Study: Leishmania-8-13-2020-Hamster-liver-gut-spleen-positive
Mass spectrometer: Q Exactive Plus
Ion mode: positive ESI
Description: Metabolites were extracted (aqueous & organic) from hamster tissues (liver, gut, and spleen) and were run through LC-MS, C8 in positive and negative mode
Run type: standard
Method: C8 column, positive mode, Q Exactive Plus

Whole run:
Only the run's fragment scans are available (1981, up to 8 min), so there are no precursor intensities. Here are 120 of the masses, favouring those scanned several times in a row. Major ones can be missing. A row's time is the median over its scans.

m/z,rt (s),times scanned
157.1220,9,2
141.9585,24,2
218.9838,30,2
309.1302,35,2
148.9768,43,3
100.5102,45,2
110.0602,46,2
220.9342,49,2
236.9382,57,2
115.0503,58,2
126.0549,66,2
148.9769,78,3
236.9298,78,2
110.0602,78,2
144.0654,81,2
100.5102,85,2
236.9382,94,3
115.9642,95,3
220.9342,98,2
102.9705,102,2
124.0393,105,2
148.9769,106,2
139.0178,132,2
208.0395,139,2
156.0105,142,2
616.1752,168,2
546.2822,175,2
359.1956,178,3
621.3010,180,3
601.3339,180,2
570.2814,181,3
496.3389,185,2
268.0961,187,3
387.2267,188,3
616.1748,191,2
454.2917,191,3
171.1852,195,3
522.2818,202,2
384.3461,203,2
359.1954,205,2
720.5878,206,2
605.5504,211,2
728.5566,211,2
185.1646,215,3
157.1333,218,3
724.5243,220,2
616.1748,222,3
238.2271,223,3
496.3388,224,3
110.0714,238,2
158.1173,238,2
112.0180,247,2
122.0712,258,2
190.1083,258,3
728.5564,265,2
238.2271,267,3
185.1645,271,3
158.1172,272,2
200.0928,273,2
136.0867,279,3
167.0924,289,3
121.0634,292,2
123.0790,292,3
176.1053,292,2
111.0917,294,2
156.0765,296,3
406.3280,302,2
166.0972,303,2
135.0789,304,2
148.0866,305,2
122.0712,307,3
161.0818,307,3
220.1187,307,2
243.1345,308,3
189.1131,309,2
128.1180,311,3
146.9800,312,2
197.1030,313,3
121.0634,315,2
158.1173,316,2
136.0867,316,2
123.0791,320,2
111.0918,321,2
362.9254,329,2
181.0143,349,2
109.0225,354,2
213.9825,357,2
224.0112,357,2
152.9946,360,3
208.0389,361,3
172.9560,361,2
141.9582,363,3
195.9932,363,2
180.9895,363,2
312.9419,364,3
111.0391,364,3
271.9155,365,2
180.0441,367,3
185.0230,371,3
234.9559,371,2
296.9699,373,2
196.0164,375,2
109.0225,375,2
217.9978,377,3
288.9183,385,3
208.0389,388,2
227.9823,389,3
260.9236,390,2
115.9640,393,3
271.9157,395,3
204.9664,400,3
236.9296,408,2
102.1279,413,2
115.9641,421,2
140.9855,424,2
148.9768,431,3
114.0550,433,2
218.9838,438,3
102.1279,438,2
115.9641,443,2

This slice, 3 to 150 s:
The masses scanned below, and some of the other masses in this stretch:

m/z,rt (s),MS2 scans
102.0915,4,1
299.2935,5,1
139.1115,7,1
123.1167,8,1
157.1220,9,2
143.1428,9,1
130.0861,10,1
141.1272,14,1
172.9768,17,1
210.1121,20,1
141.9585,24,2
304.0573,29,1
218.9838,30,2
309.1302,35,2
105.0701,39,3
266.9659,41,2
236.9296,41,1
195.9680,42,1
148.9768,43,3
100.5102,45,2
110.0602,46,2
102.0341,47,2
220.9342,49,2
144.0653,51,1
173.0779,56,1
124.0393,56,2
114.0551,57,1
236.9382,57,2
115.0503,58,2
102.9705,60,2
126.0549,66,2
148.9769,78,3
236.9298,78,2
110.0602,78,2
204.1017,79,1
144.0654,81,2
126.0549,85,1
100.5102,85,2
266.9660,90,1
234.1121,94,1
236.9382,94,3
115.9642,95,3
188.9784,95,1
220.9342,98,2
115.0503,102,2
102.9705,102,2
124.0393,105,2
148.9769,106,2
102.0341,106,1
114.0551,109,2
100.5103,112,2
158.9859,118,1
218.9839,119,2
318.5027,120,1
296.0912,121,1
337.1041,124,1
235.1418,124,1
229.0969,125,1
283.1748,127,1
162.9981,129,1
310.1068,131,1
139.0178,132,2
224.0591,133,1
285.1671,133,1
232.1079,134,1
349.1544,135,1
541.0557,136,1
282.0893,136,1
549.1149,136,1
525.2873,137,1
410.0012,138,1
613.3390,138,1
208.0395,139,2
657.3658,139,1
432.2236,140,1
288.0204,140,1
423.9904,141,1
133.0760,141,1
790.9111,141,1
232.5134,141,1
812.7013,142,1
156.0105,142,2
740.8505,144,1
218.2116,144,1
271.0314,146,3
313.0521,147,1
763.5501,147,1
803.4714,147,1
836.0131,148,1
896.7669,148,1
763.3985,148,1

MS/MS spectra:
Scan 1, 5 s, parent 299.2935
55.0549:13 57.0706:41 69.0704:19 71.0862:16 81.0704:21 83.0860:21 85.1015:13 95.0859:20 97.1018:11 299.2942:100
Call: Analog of Methyl heptadecanoate (CCCCCCCCCCCCCCCCC(=O)OC); mass difference +14.0157, +CH2. Likely C19H38O2, observed as [M+H]+. Suggests one more CH2 (methylated form or homolog). Treat the relationship as a lead only.
Peak assignments:
  299.2942 C19H39O2+ (precursor)
  97.1018 C7H13+
  95.0859 C7H11+
  85.1015 C6H13+
  83.0860 C6H11+
  81.0704 C6H9+
  71.0862 C5H11+
  69.0704 C5H9+
  57.0706 C4H9+
  55.0549 C4H7+

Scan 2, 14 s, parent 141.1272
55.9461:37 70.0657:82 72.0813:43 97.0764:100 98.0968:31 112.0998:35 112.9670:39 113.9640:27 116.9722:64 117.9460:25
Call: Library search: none. No confident formula. By mass alone: 98.0968 C6H12N+, 97.0764 C5H9N2+, 72.0813 C4H10N+, 70.0657 C4H8N+.

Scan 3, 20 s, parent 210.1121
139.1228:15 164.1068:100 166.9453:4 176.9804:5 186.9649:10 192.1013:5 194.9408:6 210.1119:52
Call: C11H16NO3+; most likely C11H15NO3 as [M+H]+. No structure assigned.
Peak assignments:
  210.1119 C11H16NO3+ (precursor)
  164.1068 C10H14NO+ loss of CH2O2

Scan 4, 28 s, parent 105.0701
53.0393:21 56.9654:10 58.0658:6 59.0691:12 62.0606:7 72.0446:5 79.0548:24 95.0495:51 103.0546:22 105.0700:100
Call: Ion formula C8H9+; adduct and structure open.

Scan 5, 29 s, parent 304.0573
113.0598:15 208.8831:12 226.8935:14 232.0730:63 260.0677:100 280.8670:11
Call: C16H11NNaO4+; most likely C16H11NO4 as [M+Na]+. No structure assigned.

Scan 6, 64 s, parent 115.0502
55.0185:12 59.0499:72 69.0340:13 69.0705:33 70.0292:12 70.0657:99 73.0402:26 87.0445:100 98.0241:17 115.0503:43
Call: C4H7N2O2+; most likely C4H6N2O2 as [M+H]+. No structure assigned.

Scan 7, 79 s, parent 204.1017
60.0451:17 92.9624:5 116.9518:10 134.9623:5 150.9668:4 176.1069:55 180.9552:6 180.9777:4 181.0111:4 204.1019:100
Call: Best ion formula, uncertain: C12H14NO2+. Another ion of the same compound would help confirm this.
Peak assignments:
  204.1019 C12H14NO2+ (precursor)
  176.1069 C11H14NO+ loss of CO
  60.0451 C2H6NO+

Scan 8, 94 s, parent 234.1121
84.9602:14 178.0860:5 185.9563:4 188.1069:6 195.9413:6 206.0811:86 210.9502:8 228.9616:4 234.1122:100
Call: Best ion formula, uncertain: C13H16NO3+.
Peak assignments:
  234.1122 C13H16NO3+ (precursor)
  206.0811 C11H12NO3+ loss of C2H4
  188.1069 C12H14NO+ loss of CH2O2
  178.0860 C10H12NO2+ loss of C3H4O

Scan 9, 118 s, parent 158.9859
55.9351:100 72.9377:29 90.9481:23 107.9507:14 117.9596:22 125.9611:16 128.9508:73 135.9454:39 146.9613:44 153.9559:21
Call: Likely inorganic or metal-containing ion.

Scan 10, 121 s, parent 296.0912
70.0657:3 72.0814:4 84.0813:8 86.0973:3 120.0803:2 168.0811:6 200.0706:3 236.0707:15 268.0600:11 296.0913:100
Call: Best ion formula, uncertain: C17H14NO4+.

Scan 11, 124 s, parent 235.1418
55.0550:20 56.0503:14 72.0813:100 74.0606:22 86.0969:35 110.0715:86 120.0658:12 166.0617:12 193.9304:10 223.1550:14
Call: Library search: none. No confident formula. By mass alone: 120.0658 C4H10NO3+, 86.0969 C5H12N+, 74.0606 C3H8NO+, 72.0813 C4H10N+, 55.0550 C4H7+.

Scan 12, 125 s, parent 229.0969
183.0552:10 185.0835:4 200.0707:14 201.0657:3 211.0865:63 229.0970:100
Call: C13H13N2O2+; most likely C13H12N2O2 as [M+H]+. No structure assigned.
Peak assignments:
  229.0970 C13H13N2O2+ (precursor)
  211.0865 C13H11N2O+ loss of H2O
  201.0657 C11H9N2O2+ loss of C2H4
  200.0707 C12H10NO2+ loss of CH3N
  183.0552 C11H7N2O+ loss of C2H6O
Chance of each structure for C13H12N2O2 [M+H]+:
  O=c1c(C=NO)cc2cccc3c2n1CCC3, p=50%
  O=c1cc(C=NO)c2cccc3c2n1CCC3, p=4%
  none of these, p=46%

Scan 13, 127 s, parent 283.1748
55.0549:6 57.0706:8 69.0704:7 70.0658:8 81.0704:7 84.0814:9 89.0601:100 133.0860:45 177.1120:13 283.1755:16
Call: [M+H]+ of C12H26O7: Hexaethylene glycol, OCCOCCOCCOCCOCCOCCO. Class: Organooxygen compounds.
Peak assignments:
  283.1755 C12H27O7+ (precursor)
  177.1120 C8H17O4+ (*CCOCCOCCOCCO)
  133.0860 C6H13O3+ (*CCOCCOCCO)
  89.0601 C4H9O2+ (*CCOCCO)
  81.0704 C6H9+
  69.0704 C5H9+
  57.0706 C4H9+
  55.0549 C4H7+
Chance of each structure for C12H26O7 [M+H]+:
  Hexaethylene glycol, OCCOCCOCCOCCOCCOCCO, p=92%
  none of these, p=8%

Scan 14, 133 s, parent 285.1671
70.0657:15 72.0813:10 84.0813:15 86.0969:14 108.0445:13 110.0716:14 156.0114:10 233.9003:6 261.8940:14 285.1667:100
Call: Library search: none. No confident formula. By mass alone: 110.0716 C5H8N3+, 108.0445 C6H6NO+, 86.0969 C5H12N+, 84.0813 C5H10N+, 72.0813 C4H10N+, 70.0657 C4H8N+.

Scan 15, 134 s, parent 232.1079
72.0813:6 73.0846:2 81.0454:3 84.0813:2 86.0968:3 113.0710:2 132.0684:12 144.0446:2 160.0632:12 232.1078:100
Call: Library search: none. Tentative formulas, best first: C12H14N3O2+ 0.53. The first would be C12H13N3O2 as [M+H]+. Under C12H14N3O2+: fragments: 144.0446 C9H6NO+, 113.0710 C5H9N2O+, 84.0813 C5H10N+, 81.0454 C4H5N2+, 72.0813 C4H10N+.

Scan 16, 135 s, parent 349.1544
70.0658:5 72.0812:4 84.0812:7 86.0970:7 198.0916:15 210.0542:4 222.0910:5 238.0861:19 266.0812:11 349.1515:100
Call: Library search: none. Tentative formulas, best first: C21H21N2O3+ 0.15. By mass alone: 86.0970 C5H12N+, 84.0812 C5H10N+, 72.0812 C4H10N+, 70.0658 C4H8N+.

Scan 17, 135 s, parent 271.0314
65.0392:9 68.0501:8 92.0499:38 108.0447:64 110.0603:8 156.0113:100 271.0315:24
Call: Neutral formula C9H10N4O2S2 ([M+H]+); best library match sulfamethizole, SMILES Cc1nnc(NS(=O)(=O)c2ccc(N)cc2)s1.
Peak assignments:
  271.0315 C9H11N4O2S2+ (precursor)
  156.0113 C6H6NO2S+ (*S(=O)(=O)c1ccc(N)cc1)
  110.0603 C6H8NO+
  108.0447 C6H6NO+
  92.0499 C6H6N+ (*c1ccc(N)cc1)
  68.0501 C4H6N+
  65.0392 C5H5+

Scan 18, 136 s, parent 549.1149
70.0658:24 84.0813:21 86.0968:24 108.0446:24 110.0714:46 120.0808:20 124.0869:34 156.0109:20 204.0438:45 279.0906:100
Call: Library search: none. No confident formula. By mass alone: 124.0869 C6H10N3+, 120.0808 C8H10N+, 110.0714 C5H8N3+, 108.0446 C6H6NO+, 86.0968 C5H12N+, 84.0813 C5H10N+, 70.0658 C4H8N+.

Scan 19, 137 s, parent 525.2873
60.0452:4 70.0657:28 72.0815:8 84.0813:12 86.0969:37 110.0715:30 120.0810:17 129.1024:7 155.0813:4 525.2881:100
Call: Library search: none. No confident formula. By mass alone: 129.1024 C6H13N2O+, 120.0810 C8H10N+, 110.0715 C5H8N3+, 86.0969 C5H12N+, 84.0813 C5H10N+, 72.0815 C4H10N+, 70.0657 C4H8N+.

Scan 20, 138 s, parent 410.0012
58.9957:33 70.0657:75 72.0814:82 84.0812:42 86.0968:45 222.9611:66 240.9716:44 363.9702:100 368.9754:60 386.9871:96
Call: Likely iron adduct ion: FeC18H14N2O4S+.

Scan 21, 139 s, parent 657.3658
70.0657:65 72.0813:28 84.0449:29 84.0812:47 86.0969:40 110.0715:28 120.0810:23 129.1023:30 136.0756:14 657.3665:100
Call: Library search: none. No confident formula. By mass alone: 136.0756 C8H10NO+, 129.1023 C6H13N2O+, 120.0810 C8H10N+, 110.0715 C5H8N3+, 86.0969 C5H12N+, 84.0812 C5H10N+, 84.0449 C4H6NO+, 72.0813 C4H10N+, 70.0657 C4H8N+.

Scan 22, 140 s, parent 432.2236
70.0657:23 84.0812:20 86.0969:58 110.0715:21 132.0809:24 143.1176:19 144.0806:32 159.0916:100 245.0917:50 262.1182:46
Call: C21H30N5O5+; most likely C21H29N5O5 as [M+H]+. No structure assigned. Class: Polypeptides.
Peak assignments:
  159.0916 C10H11N2+
  144.0806 C10H10N+
  143.1176 C7H15N2O+
  132.0809 C9H10N+
  110.0715 C5H8N3+
  86.0969 C5H12N+
  84.0812 C5H10N+
  70.0657 C4H8N+

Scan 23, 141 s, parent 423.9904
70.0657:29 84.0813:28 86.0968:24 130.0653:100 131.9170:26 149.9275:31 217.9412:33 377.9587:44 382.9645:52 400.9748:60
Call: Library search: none. No confident formula. By mass alone: 130.0653 C9H8N+, 86.0968 C5H12N+, 84.0813 C5H10N+, 70.0657 C4H8N+.

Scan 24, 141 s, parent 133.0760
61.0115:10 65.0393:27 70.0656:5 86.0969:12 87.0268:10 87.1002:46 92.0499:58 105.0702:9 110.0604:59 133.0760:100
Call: Ion formula C8H9N2+; adduct and structure open.

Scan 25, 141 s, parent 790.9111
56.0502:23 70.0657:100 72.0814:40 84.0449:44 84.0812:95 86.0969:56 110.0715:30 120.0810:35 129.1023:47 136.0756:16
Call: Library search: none. No confident formula. By mass alone: 129.1023 C6H13N2O+, 120.0810 C8H10N+, 110.0715 C5H8N3+, 86.0969 C5H12N+, 84.0812 C5H10N+, 84.0449 C4H6NO+, 72.0814 C4H10N+, 70.0657 C4H8N+, 56.0502 C3H6N+.

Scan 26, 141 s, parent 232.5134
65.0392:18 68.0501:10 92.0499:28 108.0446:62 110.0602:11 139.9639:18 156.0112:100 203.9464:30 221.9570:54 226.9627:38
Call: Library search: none. No confident formula.

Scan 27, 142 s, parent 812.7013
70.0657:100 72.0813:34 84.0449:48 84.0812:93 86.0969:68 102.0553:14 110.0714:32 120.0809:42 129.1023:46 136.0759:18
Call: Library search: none. No confident formula. By mass alone: 136.0759 C8H10NO+, 129.1023 C6H13N2O+, 120.0809 C8H10N+, 110.0714 C5H8N3+, 102.0553 C4H8NO2+, 86.0969 C5H12N+, 84.0812 C5H10N+, 84.0449 C4H6NO+, 72.0813 C4H10N+, 70.0657 C4H8N+.

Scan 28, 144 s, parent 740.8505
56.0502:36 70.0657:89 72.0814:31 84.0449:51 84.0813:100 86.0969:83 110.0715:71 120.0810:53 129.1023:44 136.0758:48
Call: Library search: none. No confident formula. By mass alone: 136.0758 C8H10NO+, 129.1023 C6H13N2O+, 120.0810 C8H10N+, 110.0715 C5H8N3+, 86.0969 C5H12N+, 84.0813 C5H10N+, 84.0449 C4H6NO+, 72.0814 C4H10N+, 70.0657 C4H8N+, 56.0502 C3H6N+.

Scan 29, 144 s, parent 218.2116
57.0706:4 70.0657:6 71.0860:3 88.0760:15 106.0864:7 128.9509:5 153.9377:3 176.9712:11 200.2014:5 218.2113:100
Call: Ion formula C12H28NO2+; adduct and structure open.
Peak assignments:
  218.2113 C12H28NO2+ (precursor)
  200.2014 C12H26NO+ loss of H2O
  71.0860 C5H11+
  57.0706 C4H9+

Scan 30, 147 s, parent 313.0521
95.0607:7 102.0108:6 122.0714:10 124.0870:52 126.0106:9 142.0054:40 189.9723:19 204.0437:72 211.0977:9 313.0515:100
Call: Ion formula C12H14ClN4O2S+; adduct and structure open. Class: Benzene and substituted derivatives.
Peak assignments:
  313.0515 C12H14ClN4O2S+ (precursor)
  211.0977 C12H11N4+
  189.9723 C6H5ClNO2S+
  142.0054 C6H5ClNO+
  126.0106 C6H5ClN+
  124.0870 C6H10N3+
  122.0714 C6H8N3+
  102.0108 C4H5ClN+
  95.0607 C5H7N2+

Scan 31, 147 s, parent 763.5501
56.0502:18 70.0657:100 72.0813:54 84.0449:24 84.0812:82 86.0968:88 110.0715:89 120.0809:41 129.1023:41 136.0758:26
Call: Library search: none. No confident formula. By mass alone: 136.0758 C8H10NO+, 129.1023 C6H13N2O+, 120.0809 C8H10N+, 110.0715 C5H8N3+, 86.0968 C5H12N+, 84.0812 C5H10N+, 84.0449 C4H6NO+, 72.0813 C4H10N+, 70.0657 C4H8N+, 56.0502 C3H6N+.

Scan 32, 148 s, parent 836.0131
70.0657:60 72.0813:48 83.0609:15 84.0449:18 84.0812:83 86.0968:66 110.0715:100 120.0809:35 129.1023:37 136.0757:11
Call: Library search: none. No confident formula. By mass alone: 136.0757 C8H10NO+, 129.1023 C6H13N2O+, 120.0809 C8H10N+, 110.0715 C5H8N3+, 86.0968 C5H12N+, 84.0812 C5H10N+, 84.0449 C4H6NO+, 83.0609 C4H7N2+, 72.0813 C4H10N+, 70.0657 C4H8N+.

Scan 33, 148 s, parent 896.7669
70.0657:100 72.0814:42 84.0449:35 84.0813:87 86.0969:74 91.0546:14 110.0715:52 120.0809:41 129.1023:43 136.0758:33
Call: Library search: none. No confident formula. By mass alone: 136.0758 C8H10NO+, 129.1023 C6H13N2O+, 120.0809 C8H10N+, 110.0715 C5H8N3+, 91.0546 C7H7+, 86.0969 C5H12N+, 84.0813 C5H10N+, 84.0449 C4H6NO+, 72.0814 C4H10N+, 70.0657 C4H8N+.

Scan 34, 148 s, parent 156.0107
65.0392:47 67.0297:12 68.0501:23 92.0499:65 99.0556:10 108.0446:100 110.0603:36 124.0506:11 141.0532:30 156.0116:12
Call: Likely Sulfanilic acid, Nc1ccc(S(=O)(=O)O)cc1 or a close isomer (C6H7NO3S, [M+H-H2O]+).
Peak assignments:
  156.0116 C6H6NO2S+ (precursor)
  108.0446 C6H6NO+ loss of OS
  92.0499 C6H6N+ loss of O2S
  68.0501 C4H6N+ loss of C2O2S
  65.0392 C5H5+ loss of CHNO2S
Chance of each structure for C6H7NO3S [M+H-H2O]+:
  Sulfanilic acid, Nc1ccc(S(=O)(=O)O)cc1, p=47%
  none of these, p=53%

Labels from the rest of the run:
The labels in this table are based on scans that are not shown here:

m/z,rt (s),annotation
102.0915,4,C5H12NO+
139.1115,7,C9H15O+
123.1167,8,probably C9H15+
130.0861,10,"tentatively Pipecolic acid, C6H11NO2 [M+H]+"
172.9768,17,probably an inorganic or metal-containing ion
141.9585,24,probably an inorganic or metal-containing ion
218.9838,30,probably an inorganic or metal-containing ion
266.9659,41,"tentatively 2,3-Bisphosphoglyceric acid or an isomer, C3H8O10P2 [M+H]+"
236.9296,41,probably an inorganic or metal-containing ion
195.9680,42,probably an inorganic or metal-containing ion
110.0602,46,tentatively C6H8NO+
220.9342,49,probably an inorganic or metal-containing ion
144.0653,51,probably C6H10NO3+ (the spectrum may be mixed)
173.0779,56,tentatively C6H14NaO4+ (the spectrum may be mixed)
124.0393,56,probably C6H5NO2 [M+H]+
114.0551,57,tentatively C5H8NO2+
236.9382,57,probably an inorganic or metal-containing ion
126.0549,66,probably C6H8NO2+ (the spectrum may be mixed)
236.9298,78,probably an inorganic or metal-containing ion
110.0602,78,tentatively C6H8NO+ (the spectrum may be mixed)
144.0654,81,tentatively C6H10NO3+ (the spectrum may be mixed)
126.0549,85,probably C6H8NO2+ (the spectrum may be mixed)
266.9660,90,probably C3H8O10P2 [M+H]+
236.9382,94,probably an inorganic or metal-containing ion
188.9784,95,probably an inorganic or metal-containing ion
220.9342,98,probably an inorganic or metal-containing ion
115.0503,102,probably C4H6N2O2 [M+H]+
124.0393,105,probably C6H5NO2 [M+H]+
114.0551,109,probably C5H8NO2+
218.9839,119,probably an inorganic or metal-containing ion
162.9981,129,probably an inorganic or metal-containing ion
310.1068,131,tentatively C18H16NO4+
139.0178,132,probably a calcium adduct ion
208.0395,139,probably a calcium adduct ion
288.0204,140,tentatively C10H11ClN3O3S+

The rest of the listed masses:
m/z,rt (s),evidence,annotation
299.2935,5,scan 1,probably C19H38O2 [M+H]+
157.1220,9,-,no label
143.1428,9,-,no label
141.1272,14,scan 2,no label
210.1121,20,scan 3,probably C11H15NO3 [M+H]+
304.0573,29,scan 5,probably C16H11NO4 [M+Na]+
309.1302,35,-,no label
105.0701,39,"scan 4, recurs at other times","probably C8H9+ (perhaps background, or a peak's tail)"
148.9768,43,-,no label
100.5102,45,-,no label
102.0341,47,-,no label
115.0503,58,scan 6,probably C4H6N2O2 [M+H]+
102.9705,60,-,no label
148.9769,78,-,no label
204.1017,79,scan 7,tentatively C12H14NO2+
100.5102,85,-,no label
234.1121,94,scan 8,tentatively C13H16NO3+
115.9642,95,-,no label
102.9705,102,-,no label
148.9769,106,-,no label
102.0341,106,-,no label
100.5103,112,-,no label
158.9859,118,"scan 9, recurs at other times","probably an inorganic or metal-containing ion (perhaps background, or a peak's tail)"
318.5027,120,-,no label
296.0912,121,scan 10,tentatively C17H14NO4+
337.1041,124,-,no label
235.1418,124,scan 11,no label
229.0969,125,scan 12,probably C13H12N2O2 [M+H]+
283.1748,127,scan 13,"Hexaethylene glycol, C12H26O7 [M+H]+, usually a lab contaminant"
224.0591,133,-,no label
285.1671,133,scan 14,no label
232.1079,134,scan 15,no label
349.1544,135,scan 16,no label
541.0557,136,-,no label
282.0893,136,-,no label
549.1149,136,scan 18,no label
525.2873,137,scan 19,no label
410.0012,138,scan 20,probably an iron adduct ion
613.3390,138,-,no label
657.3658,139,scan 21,no label
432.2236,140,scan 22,probably C21H29N5O5 [M+H]+
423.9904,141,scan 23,no label
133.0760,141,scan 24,probably C8H9N2+
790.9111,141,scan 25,no label
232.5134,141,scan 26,no label
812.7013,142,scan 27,no label
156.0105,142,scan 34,"likely Sulfanilic acid or an isomer, C6H7NO3S [M+H-H2O]+, usually a lab contaminant"
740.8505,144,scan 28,no label
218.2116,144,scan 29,C12H28NO2+
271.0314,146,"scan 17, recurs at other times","putatively sulfamethizole, C9H10N4O2S2 [M+H]+, often an added standard (perhaps background, or a peak's tail)"
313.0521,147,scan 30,C12H14ClN4O2S+
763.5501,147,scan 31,no label
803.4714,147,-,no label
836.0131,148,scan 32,no label
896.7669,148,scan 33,no label
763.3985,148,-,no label